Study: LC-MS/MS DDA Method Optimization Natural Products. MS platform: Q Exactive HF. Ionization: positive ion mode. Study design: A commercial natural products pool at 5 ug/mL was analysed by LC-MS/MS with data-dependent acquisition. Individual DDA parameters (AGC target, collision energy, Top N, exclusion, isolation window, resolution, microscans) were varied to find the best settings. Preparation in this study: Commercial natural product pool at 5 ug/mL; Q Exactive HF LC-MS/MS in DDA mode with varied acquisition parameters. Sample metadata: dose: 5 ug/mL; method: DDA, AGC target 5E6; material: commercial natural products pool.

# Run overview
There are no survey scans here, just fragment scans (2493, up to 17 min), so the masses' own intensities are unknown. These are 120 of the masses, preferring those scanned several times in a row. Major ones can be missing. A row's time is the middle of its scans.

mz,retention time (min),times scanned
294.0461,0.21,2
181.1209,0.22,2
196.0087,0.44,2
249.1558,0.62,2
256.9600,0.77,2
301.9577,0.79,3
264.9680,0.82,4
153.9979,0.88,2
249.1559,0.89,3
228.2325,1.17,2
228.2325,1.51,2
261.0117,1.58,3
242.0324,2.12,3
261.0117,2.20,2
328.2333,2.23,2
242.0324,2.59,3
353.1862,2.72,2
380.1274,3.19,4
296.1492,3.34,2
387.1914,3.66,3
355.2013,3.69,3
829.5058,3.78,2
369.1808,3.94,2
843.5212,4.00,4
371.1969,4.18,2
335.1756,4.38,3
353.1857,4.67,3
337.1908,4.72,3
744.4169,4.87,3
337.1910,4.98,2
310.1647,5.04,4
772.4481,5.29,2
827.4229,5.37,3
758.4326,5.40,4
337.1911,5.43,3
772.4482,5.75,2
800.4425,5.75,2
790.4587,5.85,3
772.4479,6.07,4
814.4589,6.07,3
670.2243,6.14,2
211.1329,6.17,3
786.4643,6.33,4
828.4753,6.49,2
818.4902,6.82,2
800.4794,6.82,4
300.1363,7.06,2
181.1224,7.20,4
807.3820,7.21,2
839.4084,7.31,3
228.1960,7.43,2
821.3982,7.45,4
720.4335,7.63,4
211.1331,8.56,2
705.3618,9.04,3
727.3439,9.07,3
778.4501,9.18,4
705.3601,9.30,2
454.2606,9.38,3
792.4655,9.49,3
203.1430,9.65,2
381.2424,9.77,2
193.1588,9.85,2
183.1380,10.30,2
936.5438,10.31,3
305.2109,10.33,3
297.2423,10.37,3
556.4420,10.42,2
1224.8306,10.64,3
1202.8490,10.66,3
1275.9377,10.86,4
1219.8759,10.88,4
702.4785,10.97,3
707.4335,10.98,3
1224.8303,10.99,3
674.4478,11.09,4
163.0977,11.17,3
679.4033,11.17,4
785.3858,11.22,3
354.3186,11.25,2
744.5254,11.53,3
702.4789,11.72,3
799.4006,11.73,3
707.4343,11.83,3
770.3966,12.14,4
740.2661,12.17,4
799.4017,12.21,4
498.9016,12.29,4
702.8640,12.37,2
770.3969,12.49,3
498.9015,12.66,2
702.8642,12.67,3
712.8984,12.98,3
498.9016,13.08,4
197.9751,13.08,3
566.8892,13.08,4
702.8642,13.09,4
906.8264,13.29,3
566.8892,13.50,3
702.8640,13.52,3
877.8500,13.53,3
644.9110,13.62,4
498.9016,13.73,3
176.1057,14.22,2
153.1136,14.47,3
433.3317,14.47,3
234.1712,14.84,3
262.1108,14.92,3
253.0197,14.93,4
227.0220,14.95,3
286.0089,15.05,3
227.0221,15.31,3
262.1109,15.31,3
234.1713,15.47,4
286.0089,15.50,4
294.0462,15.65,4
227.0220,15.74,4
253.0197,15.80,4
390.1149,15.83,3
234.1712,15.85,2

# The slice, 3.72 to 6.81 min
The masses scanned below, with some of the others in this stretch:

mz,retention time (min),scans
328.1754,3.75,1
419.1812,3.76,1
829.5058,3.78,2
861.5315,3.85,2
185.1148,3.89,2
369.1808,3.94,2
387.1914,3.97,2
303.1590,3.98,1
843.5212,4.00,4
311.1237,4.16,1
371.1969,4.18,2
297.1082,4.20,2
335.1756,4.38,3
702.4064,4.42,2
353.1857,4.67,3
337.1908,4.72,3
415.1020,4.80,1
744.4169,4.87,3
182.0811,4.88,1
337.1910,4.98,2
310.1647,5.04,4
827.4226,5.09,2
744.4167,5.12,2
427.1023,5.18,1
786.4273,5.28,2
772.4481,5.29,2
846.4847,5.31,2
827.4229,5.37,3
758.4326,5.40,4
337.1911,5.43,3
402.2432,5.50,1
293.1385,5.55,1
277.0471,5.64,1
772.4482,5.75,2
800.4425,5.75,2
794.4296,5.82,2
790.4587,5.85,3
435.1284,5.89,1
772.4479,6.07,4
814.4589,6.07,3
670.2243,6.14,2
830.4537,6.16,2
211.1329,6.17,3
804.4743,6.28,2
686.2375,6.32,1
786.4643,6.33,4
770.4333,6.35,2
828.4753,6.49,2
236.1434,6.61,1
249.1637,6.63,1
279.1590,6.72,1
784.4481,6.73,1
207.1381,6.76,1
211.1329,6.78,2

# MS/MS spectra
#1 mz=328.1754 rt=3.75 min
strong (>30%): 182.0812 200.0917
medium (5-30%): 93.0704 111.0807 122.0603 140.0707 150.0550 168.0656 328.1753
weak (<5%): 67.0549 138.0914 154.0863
The ion is C16H26NO6+. Class: Carboxylic acids and derivatives.
Peaks:
  67.0549 C5H7+
  93.0704 C7H9+
  111.0807 C7H11O+
  122.0603 C7H8NO+
  140.0707 C7H10NO2+
  150.0550 C8H8NO2+
  168.0656 C8H10NO3+
  182.0812 C9H12NO3+
  200.0917 C9H14NO4+
  328.1753 precursor

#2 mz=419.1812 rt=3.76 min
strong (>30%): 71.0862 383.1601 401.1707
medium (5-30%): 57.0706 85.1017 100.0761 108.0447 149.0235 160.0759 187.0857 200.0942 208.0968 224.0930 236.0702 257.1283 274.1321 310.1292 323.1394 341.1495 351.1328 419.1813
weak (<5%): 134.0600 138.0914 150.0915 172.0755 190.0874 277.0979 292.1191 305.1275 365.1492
The ion is C21H27N2O7+.
Peaks:
  57.0706 C4H9+
  71.0862 C5H11+
  85.1017 C6H13+
  100.0761 C5H10NO+
  108.0447 C6H6NO+
  138.0914 C8H12NO+
  149.0235 C8H5O3+
  160.0759 C10H10NO+
  190.0874 C11H12NO2+
  208.0968 C11H14NO3+
  257.1283 C15H17N2O2+
  292.1191 C15H18NO5+
  305.1275 C19H17N2O2+
  310.1292 C15H20NO6+
  323.1394 C19H19N2O3+
  341.1495 C19H21N2O4+ (loss of C2H6O3)
  351.1328 C20H19N2O4+
  383.1601 C21H23N2O5+ (loss of 2 H2O)
  401.1707 C21H25N2O6+ (loss of H2O)
  419.1813 precursor

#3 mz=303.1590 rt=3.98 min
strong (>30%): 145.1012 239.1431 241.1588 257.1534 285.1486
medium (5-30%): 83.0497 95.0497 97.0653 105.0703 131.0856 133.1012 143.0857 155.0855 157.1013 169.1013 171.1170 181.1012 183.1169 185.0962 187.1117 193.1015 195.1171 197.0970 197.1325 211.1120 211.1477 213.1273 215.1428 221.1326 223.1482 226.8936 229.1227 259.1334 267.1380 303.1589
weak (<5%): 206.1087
The ion is C18H23O4+.
Peaks:
  83.0497 C5H7O+
  95.0497 C6H7O+
  97.0653 C6H9O+
  105.0703 C8H9+
  131.0856 C10H11+
  133.1012 C10H13+
  143.0857 C11H11+
  145.1012 C11H13+
  155.0855 C12H11+
  157.1013 C12H13+
  169.1013 C13H13+
  171.1170 C13H15+
  181.1012 C14H13+
  183.1169 C14H15+
  185.0962 C13H13O+
  187.1117 C13H15O+
  193.1015 C15H13+
  195.1171 C15H15+
  197.0970 C14H13O+
  197.1325 C15H17+
  211.1120 C15H15O+ (loss of C3H8O3)
  211.1477 C16H19+ (loss of C2H4O4)
  213.1273 C15H17O+ (loss of C3H6O3)
  215.1428 C15H19O+ (loss of C3H4O3)
  221.1326 C17H17+
  223.1482 C17H19+ (loss of CH4O4)
  229.1227 C15H17O2+ (loss of C3H6O2)
  239.1431 C17H19O+ (loss of CH2O2 + H2O)
  241.1588 C17H21O+ (loss of CH2O3)
  257.1534 C17H21O2+ (loss of CH2O2)
  259.1334 C16H19O3+ (loss of C2H4O)
  267.1380 C18H19O2+ (loss of 2 H2O)
  285.1486 C18H21O3+ (loss of H2O)
  303.1589 precursor

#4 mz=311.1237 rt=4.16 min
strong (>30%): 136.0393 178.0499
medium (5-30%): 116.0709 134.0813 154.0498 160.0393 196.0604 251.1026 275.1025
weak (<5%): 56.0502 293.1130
C14H19N2O6+; most likely C14H18N2O6 as [M+H]+. No structure assigned.
Candidates for C14H18N2O6 [M+H]+, with the chance of each:
  COC(=O)C(NC(=O)c1cccc(NC(C)=O)c1O)C(C)O (in silico), p=0.14
  other, p=0.86
Peaks:
  116.0709 C5H10NO2+
  134.0813 C5H12NO3+
  136.0393 C7H6NO2+
  154.0498 C7H8NO3+
  160.0393 C9H6NO2+
  178.0499 C9H8NO3+
  196.0604 C9H10NO4+
  251.1026 C12H15N2O4+ (loss of C2H4O2)
  275.1025 C14H15N2O4+ (loss of 2 H2O)
  293.1130 C14H17N2O5+ (loss of H2O)

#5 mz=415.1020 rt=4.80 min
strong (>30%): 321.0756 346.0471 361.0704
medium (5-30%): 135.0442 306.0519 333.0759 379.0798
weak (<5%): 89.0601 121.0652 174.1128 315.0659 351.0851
The ion is C21H19O9+. Class: Naphthacenes.
Peaks:
  135.0442 C8H7O2+
  306.0519 C18H10O5+•
  321.0756 C19H13O5+ (loss of C2H6O4)
  333.0759 C20H13O5+
  361.0704 C21H13O6+ (loss of 3 H2O)

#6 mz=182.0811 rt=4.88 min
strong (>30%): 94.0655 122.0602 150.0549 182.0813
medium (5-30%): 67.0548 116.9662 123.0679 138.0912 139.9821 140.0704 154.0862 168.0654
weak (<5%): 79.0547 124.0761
The ion is C9H12NO3+.
Peaks:
  67.0548 C5H7+
  94.0655 C6H8N+ (loss of C3H4O3)
  122.0602 C7H8NO+ (loss of C2H4O2)
  123.0679 C7H9NO+•
  138.0912 C8H12NO+ (loss of CO2)
  140.0704 C7H10NO2+ (loss of C2H2O)
  150.0549 C8H8NO2+ (loss of CH4O)
  154.0862 C8H12NO2+ (loss of CO)
  168.0654 C8H10NO3+ (loss of CH2)
  182.0813 precursor

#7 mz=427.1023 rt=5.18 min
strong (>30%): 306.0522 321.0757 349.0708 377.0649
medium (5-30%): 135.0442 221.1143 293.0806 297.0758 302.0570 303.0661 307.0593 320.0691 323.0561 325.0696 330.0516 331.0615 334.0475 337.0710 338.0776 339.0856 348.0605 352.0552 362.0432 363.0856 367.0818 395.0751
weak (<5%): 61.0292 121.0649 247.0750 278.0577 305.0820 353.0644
The ion is C22H19O9+.
Peaks:
  121.0649 C8H9O+
  135.0442 C8H7O2+
  293.0806 C18H13O4+
  297.0758 C17H13O5+
  303.0661 C19H11O4+
  306.0522 C18H10O5+•
  307.0593 C18H11O5+
  320.0691 C19H12O5+•
  321.0757 C19H13O5+
  323.0561 C18H11O6+
  325.0696 C18H13O6+
  331.0615 C20H11O5+
  334.0475 C19H10O6+•
  337.0710 C19H13O6+ (loss of C3H6O3)
  339.0856 C19H15O6+ (loss of C3H4O3)
  349.0708 C20H13O6+ (loss of C2H6O3)
  363.0856 C21H15O6+ (loss of CH2O2 + H2O)
  367.0818 C20H15O7+ (loss of C2H4O2)
  377.0649 C21H13O7+
  395.0751 C21H15O8+ (loss of CH4O)

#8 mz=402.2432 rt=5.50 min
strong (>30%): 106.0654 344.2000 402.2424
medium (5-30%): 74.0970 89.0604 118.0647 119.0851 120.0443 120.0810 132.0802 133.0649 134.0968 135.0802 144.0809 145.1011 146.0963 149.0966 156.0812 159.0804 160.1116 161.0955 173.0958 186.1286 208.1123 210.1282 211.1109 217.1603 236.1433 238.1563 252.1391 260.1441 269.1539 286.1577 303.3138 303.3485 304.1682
C27H32NO2+; most likely C27H31NO2 as [M+H]+. No structure assigned. Class: Steroids and steroid derivatives.
Candidates for C27H31NO2 [M+H]+, with the chance of each:
  CC#CC1(O)CCC2C3CCC4=CC(=O)CCC4=C3C(c3ccc(N)cc3)CC21C, p=0.40
  CC#CC1(O)CCC2C3CCC4=CC(=O)CCC4=C3C(c3ccc(NC)cc3)CC21, p=0.11
  other, p=0.49
Peaks:
  74.0970 C4H12N+
  106.0654 C7H8N+
  118.0647 C8H8N+
  119.0851 C9H11+
  120.0443 C7H6NO+
  120.0810 C8H10N+
  132.0802 C9H10N+
  133.0649 C9H9O+
  134.0968 C9H12N+
  135.0802 C9H11O+
  144.0809 C10H10N+
  145.1011 C11H13+
  146.0963 C10H12N+
  149.0966 C10H13O+
  156.0812 C11H10N+
  159.0804 C11H11O+
  160.1116 C11H14N+
  161.0955 C11H13O+
  173.0958 C12H13O+
  186.1286 C13H16N+
  208.1123 C15H14N+
  210.1282 C15H16N+
  236.1433 C17H18N+
  252.1391 C17H18NO+
  260.1441 C19H18N+
  269.1539 C18H21O2+
  344.2000 C24H26NO+ (loss of C3H6O)
  402.2424 precursor

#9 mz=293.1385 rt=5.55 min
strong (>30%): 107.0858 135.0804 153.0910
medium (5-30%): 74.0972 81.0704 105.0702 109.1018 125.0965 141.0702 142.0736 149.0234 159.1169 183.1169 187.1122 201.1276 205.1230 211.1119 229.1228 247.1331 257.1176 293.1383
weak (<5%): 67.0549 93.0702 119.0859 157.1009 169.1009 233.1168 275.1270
C16H21O5+; most likely C16H20O5 as [M+H]+. No structure assigned.
Peaks:
  67.0549 C5H7+
  81.0704 C6H9+
  105.0702 C8H9+
  107.0858 C8H11+
  109.1018 C8H13+
  125.0965 C8H13O+
  135.0804 C9H11O+
  141.0702 C11H9+
  149.0234 C8H5O3+
  153.0910 C9H13O2+
  159.1169 C12H15+
  183.1169 C14H15+
  187.1122 C13H15O+
  201.1276 C14H17O+ (loss of C2H4O4)
  205.1230 C13H17O2+ (loss of C3H4O3)
  211.1119 C15H15O+
  229.1228 C15H17O2+ (loss of CH2O2 + H2O)
  247.1331 C15H19O3+ (loss of CH2O2)
  257.1176 C16H17O3+ (loss of 2 H2O)
  275.1270 C16H19O4+ (loss of H2O)
  293.1383 precursor

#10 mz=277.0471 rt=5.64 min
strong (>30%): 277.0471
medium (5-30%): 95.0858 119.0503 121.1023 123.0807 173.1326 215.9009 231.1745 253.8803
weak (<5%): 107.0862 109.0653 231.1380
Tentative composition C15H10NaO4+. This ion alone may not settle the call.

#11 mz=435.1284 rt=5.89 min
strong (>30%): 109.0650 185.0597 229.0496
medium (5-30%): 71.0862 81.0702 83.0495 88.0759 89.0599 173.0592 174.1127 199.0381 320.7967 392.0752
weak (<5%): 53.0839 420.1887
The ion is C21H23O10+.
Candidates for C21H22O10 [M+H]+, with the chance of each:
  CC1OCC2OC(OC3c4cc5c(cc4C=C4C(=O)OCC43)OCO5)C(O)C(O)C2O1 (in silico), p=0.13
  other, p=0.87
Peaks:
  71.0862 C5H11+
  81.0702 C6H9+
  83.0495 C5H7O+
  89.0599 C4H9O2+
  109.0650 C7H9O+
  173.0592 C11H9O2+
  185.0597 C12H9O2+
  229.0496 C13H9O4+

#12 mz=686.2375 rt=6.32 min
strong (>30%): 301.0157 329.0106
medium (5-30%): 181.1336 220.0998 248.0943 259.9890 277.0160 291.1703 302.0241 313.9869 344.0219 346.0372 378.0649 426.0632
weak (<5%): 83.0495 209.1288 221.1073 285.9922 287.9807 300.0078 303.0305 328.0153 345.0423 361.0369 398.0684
Formula candidates: C27H41N3NaO16+ 0.16.

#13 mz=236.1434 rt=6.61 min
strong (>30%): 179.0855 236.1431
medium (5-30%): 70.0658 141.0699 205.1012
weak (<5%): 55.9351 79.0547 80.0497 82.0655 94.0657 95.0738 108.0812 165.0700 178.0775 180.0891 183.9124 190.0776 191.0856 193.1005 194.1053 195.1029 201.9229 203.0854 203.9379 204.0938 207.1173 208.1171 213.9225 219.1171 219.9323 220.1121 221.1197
C17H18N+; most likely C17H17N as [M+H]+. No structure assigned.
Peaks:
  70.0658 C4H8N+
  79.0547 C6H7+
  80.0497 C5H6N+
  94.0657 C6H8N+
  108.0812 C7H10N+
  141.0699 C11H9+ (loss of C6H9N)
  165.0700 C13H9+ (loss of C4H9N)
  178.0775 C14H10+•
  179.0855 C14H11+ (loss of C3H7N)
  190.0776 C15H10+•
  191.0856 C15H11+ (loss of C2H7N)
  193.1005 C15H13+ (loss of C2H5N)
  205.1012 C16H13+ (loss of CH5N)
  207.1173 C16H15+ (loss of CH3N)
  219.1171 C17H15+ (loss of NH3)
  221.1197 C16H15N+•
  236.1431 precursor

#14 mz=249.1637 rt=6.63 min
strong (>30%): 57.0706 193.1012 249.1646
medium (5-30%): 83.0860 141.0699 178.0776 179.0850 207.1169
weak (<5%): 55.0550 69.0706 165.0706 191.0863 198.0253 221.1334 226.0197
The ion is C19H21+.
Peaks:
  57.0706 C4H9+
  83.0860 C6H11+
  141.0699 C11H9+
  178.0776 C14H10+•
  179.0850 C14H11+ (loss of C5H10)
  193.1012 C15H13+ (loss of C4H8)
  207.1169 C16H15+ (loss of C3H6)
  221.1334 C17H17+ (loss of C2H4)
  249.1646 precursor

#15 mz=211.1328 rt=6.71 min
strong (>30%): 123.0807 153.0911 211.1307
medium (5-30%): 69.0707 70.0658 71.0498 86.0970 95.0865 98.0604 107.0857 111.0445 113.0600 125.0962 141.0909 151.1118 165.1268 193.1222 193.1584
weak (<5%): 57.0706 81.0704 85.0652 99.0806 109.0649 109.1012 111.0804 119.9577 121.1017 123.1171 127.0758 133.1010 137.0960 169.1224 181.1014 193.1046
Precursor loses H2O to 193.1222, CH2O2 to 165.1268, C2H4O2 to 151.1118. Low-mass fragments fit 151.1118 C10H15O+, 141.0909 C8H13O2+, 125.0962 C8H13O+, 123.0807 C8H11O+, 113.0600 C6H9O2+, 111.0445 C6H7O2+, 107.0857 C8H11+, 86.0970 C5H12N+, 71.0498 C4H7O+. Possible markers: 86.0970 (leucine or isoleucine immonium).

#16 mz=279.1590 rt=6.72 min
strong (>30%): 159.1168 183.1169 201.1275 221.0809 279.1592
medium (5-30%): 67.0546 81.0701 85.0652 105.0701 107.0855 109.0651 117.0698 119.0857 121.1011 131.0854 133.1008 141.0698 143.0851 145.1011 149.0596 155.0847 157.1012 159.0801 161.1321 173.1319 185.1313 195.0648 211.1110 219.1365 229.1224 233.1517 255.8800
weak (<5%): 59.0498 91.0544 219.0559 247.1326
The ion is C16H23O4+.
Peaks:
  59.0498 C3H7O+
  67.0546 C5H7+
  81.0701 C6H9+
  85.0652 C5H9O+
  91.0544 C7H7+
  105.0701 C8H9+
  107.0855 C8H11+
  109.0651 C7H9O+
  117.0698 C9H9+
  119.0857 C9H11+
  121.1011 C9H13+
  131.0854 C10H11+
  133.1008 C10H13+
  141.0698 C11H9+
  143.0851 C11H11+
  145.1011 C11H13+
  149.0596 C9H9O2+
  157.1012 C12H13+
  159.0801 C11H11O+
  159.1168 C12H15+
  161.1321 C12H17+
  173.1319 C13H17+
  183.1169 C14H15+
  195.0648 C10H11O4+ (loss of C6H12)
  201.1275 C14H17O+ (loss of C2H6O3)
  211.1110 C15H15O+
  221.0809 C12H13O4+ (loss of C4H10)
  229.1224 C15H17O2+
  247.1326 C15H19O3+ (loss of CH4O)
  279.1592 precursor

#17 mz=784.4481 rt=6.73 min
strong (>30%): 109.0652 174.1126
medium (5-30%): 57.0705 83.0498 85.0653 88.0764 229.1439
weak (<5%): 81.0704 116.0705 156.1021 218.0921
[M+H]+ of C40H65NO14: Niddamycin B, COC1C(O)CC(=O)OC(C)CC=CC=CC(=O)C(C)CC(CC=O)C1OC1OC(C)C(OC2CC(C)(O)C(OC(=O)CC(C)C)C(C)O2)C(N(C)C)C1O, or an isomer much like it.
Candidates for C40H65NO14 [M+H]+, with the chance of each:
  Niddamycin B, COC1C(O)CC(=O)OC(C)CC=CC=CC(=O)C(C)CC(CC=O)C1OC1OC(C)C(OC2CC(C)(O)C(OC(=O)CC(C)C)C(C)O2)C(N(C)C)C1O, p=0.41
  other, p=0.59
Peaks:
  57.0705 C4H9+
  83.0498 C5H7O+
  85.0653 C5H9O+
  88.0764 C4H10NO+
  109.0652 C7H9O+
  156.1021 C8H14NO2+
  174.1126 C8H16NO3+
  229.1439 C12H21O4+

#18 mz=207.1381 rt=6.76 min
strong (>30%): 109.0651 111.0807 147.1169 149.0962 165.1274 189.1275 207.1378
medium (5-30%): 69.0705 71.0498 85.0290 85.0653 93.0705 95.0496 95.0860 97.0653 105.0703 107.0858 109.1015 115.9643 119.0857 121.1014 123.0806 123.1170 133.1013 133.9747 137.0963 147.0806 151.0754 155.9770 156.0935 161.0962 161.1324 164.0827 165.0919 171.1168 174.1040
The ion is C13H19O2+.
Peaks:
  69.0705 C5H9+
  71.0498 C4H7O+
  85.0290 C4H5O2+
  85.0653 C5H9O+
  93.0705 C7H9+
  95.0496 C6H7O+
  95.0860 C7H11+
  97.0653 C6H9O+
  105.0703 C8H9+
  107.0858 C8H11+
  109.0651 C7H9O+ (loss of C6H10O)
  109.1015 C8H13+ (loss of C5H6O2)
  111.0807 C7H11O+ (loss of C6H8O)
  119.0857 C9H11+ (loss of C4H8O2)
  121.1014 C9H13+ (loss of C4H6O2)
  123.0806 C8H11O+ (loss of C5H8O)
  123.1170 C9H15+ (loss of C4H4O2)
  133.1013 C10H13+ (loss of C3H6O2)
  137.0963 C9H13O+ (loss of C4H6O)
  147.0806 C10H11O+ (loss of C3H8O)
  147.1169 C11H15+ (loss of C2H4O2)
  149.0962 C10H13O+ (loss of C3H6O)
  151.0754 C9H11O2+ (loss of C4H8)
  156.0935 C12H12+•
  161.0962 C11H13O+ (loss of C2H6O)
  161.1324 C12H17+ (loss of CH2O2)
  165.0919 C10H13O2+ (loss of C3H6)
  165.1274 C11H17O+ (loss of C2H2O)
  171.1168 C13H15+ (loss of 2 H2O)
  174.1040 C12H14O+•
  189.1275 C13H17O+ (loss of H2O)
  207.1378 precursor

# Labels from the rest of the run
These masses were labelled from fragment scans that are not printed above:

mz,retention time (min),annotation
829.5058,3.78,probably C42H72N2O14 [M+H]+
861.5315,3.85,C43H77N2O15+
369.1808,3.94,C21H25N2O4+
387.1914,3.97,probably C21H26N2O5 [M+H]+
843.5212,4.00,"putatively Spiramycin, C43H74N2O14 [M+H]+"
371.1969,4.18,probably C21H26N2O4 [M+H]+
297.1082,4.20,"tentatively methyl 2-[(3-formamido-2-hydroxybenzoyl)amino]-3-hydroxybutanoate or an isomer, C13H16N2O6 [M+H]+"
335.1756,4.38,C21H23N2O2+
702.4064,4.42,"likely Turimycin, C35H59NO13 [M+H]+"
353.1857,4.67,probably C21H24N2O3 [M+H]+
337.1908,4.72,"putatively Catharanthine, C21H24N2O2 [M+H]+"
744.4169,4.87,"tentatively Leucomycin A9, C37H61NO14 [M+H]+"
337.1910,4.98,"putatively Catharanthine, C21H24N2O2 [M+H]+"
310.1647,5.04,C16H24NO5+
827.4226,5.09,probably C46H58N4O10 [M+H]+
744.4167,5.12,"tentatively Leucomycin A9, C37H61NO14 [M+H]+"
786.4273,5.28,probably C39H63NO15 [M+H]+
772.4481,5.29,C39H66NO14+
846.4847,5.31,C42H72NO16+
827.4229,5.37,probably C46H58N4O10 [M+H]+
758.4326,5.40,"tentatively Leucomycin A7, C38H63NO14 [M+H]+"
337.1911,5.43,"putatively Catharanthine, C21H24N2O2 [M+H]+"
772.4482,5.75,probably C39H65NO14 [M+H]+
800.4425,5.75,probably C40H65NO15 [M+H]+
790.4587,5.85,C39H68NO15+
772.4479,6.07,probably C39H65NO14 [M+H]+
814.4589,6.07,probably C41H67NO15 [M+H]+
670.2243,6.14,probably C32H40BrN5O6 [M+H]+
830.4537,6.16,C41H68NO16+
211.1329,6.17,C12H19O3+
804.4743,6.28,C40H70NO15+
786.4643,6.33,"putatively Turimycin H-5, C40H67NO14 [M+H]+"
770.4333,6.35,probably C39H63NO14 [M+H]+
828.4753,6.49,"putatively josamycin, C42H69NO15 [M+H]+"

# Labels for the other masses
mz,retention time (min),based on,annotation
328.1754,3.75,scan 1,C16H26NO6+
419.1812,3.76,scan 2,C21H27N2O7+
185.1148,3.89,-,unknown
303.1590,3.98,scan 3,C18H23O4+
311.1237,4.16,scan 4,probably C14H18N2O6 [M+H]+
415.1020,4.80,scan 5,C21H19O9+
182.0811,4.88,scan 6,C9H12NO3+
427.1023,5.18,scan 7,C22H19O9+
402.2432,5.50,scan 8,probably C27H31NO2 [M+H]+
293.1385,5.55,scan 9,probably C16H20O5 [M+H]+
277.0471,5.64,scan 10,tentatively C15H10NaO4+
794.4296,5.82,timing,probably [M+Na]+ of the molecule that gives 772.4482 (C39H65NO14)
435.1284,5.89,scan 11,C21H23O10+
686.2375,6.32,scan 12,unknown
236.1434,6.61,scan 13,probably C17H17N [M+H]+
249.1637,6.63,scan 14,C19H21+
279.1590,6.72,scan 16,C16H23O4+
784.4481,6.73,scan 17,"Niddamycin B or an isomer, C40H65NO14 [M+H]+"
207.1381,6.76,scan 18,C13H19O2+
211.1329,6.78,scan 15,unknown

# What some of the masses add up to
- At 5.75 min, 2 masses probably come from one molecule, C39H65NO14: 772.4482 [M+H]+ and 794.4296 [M+Na]+.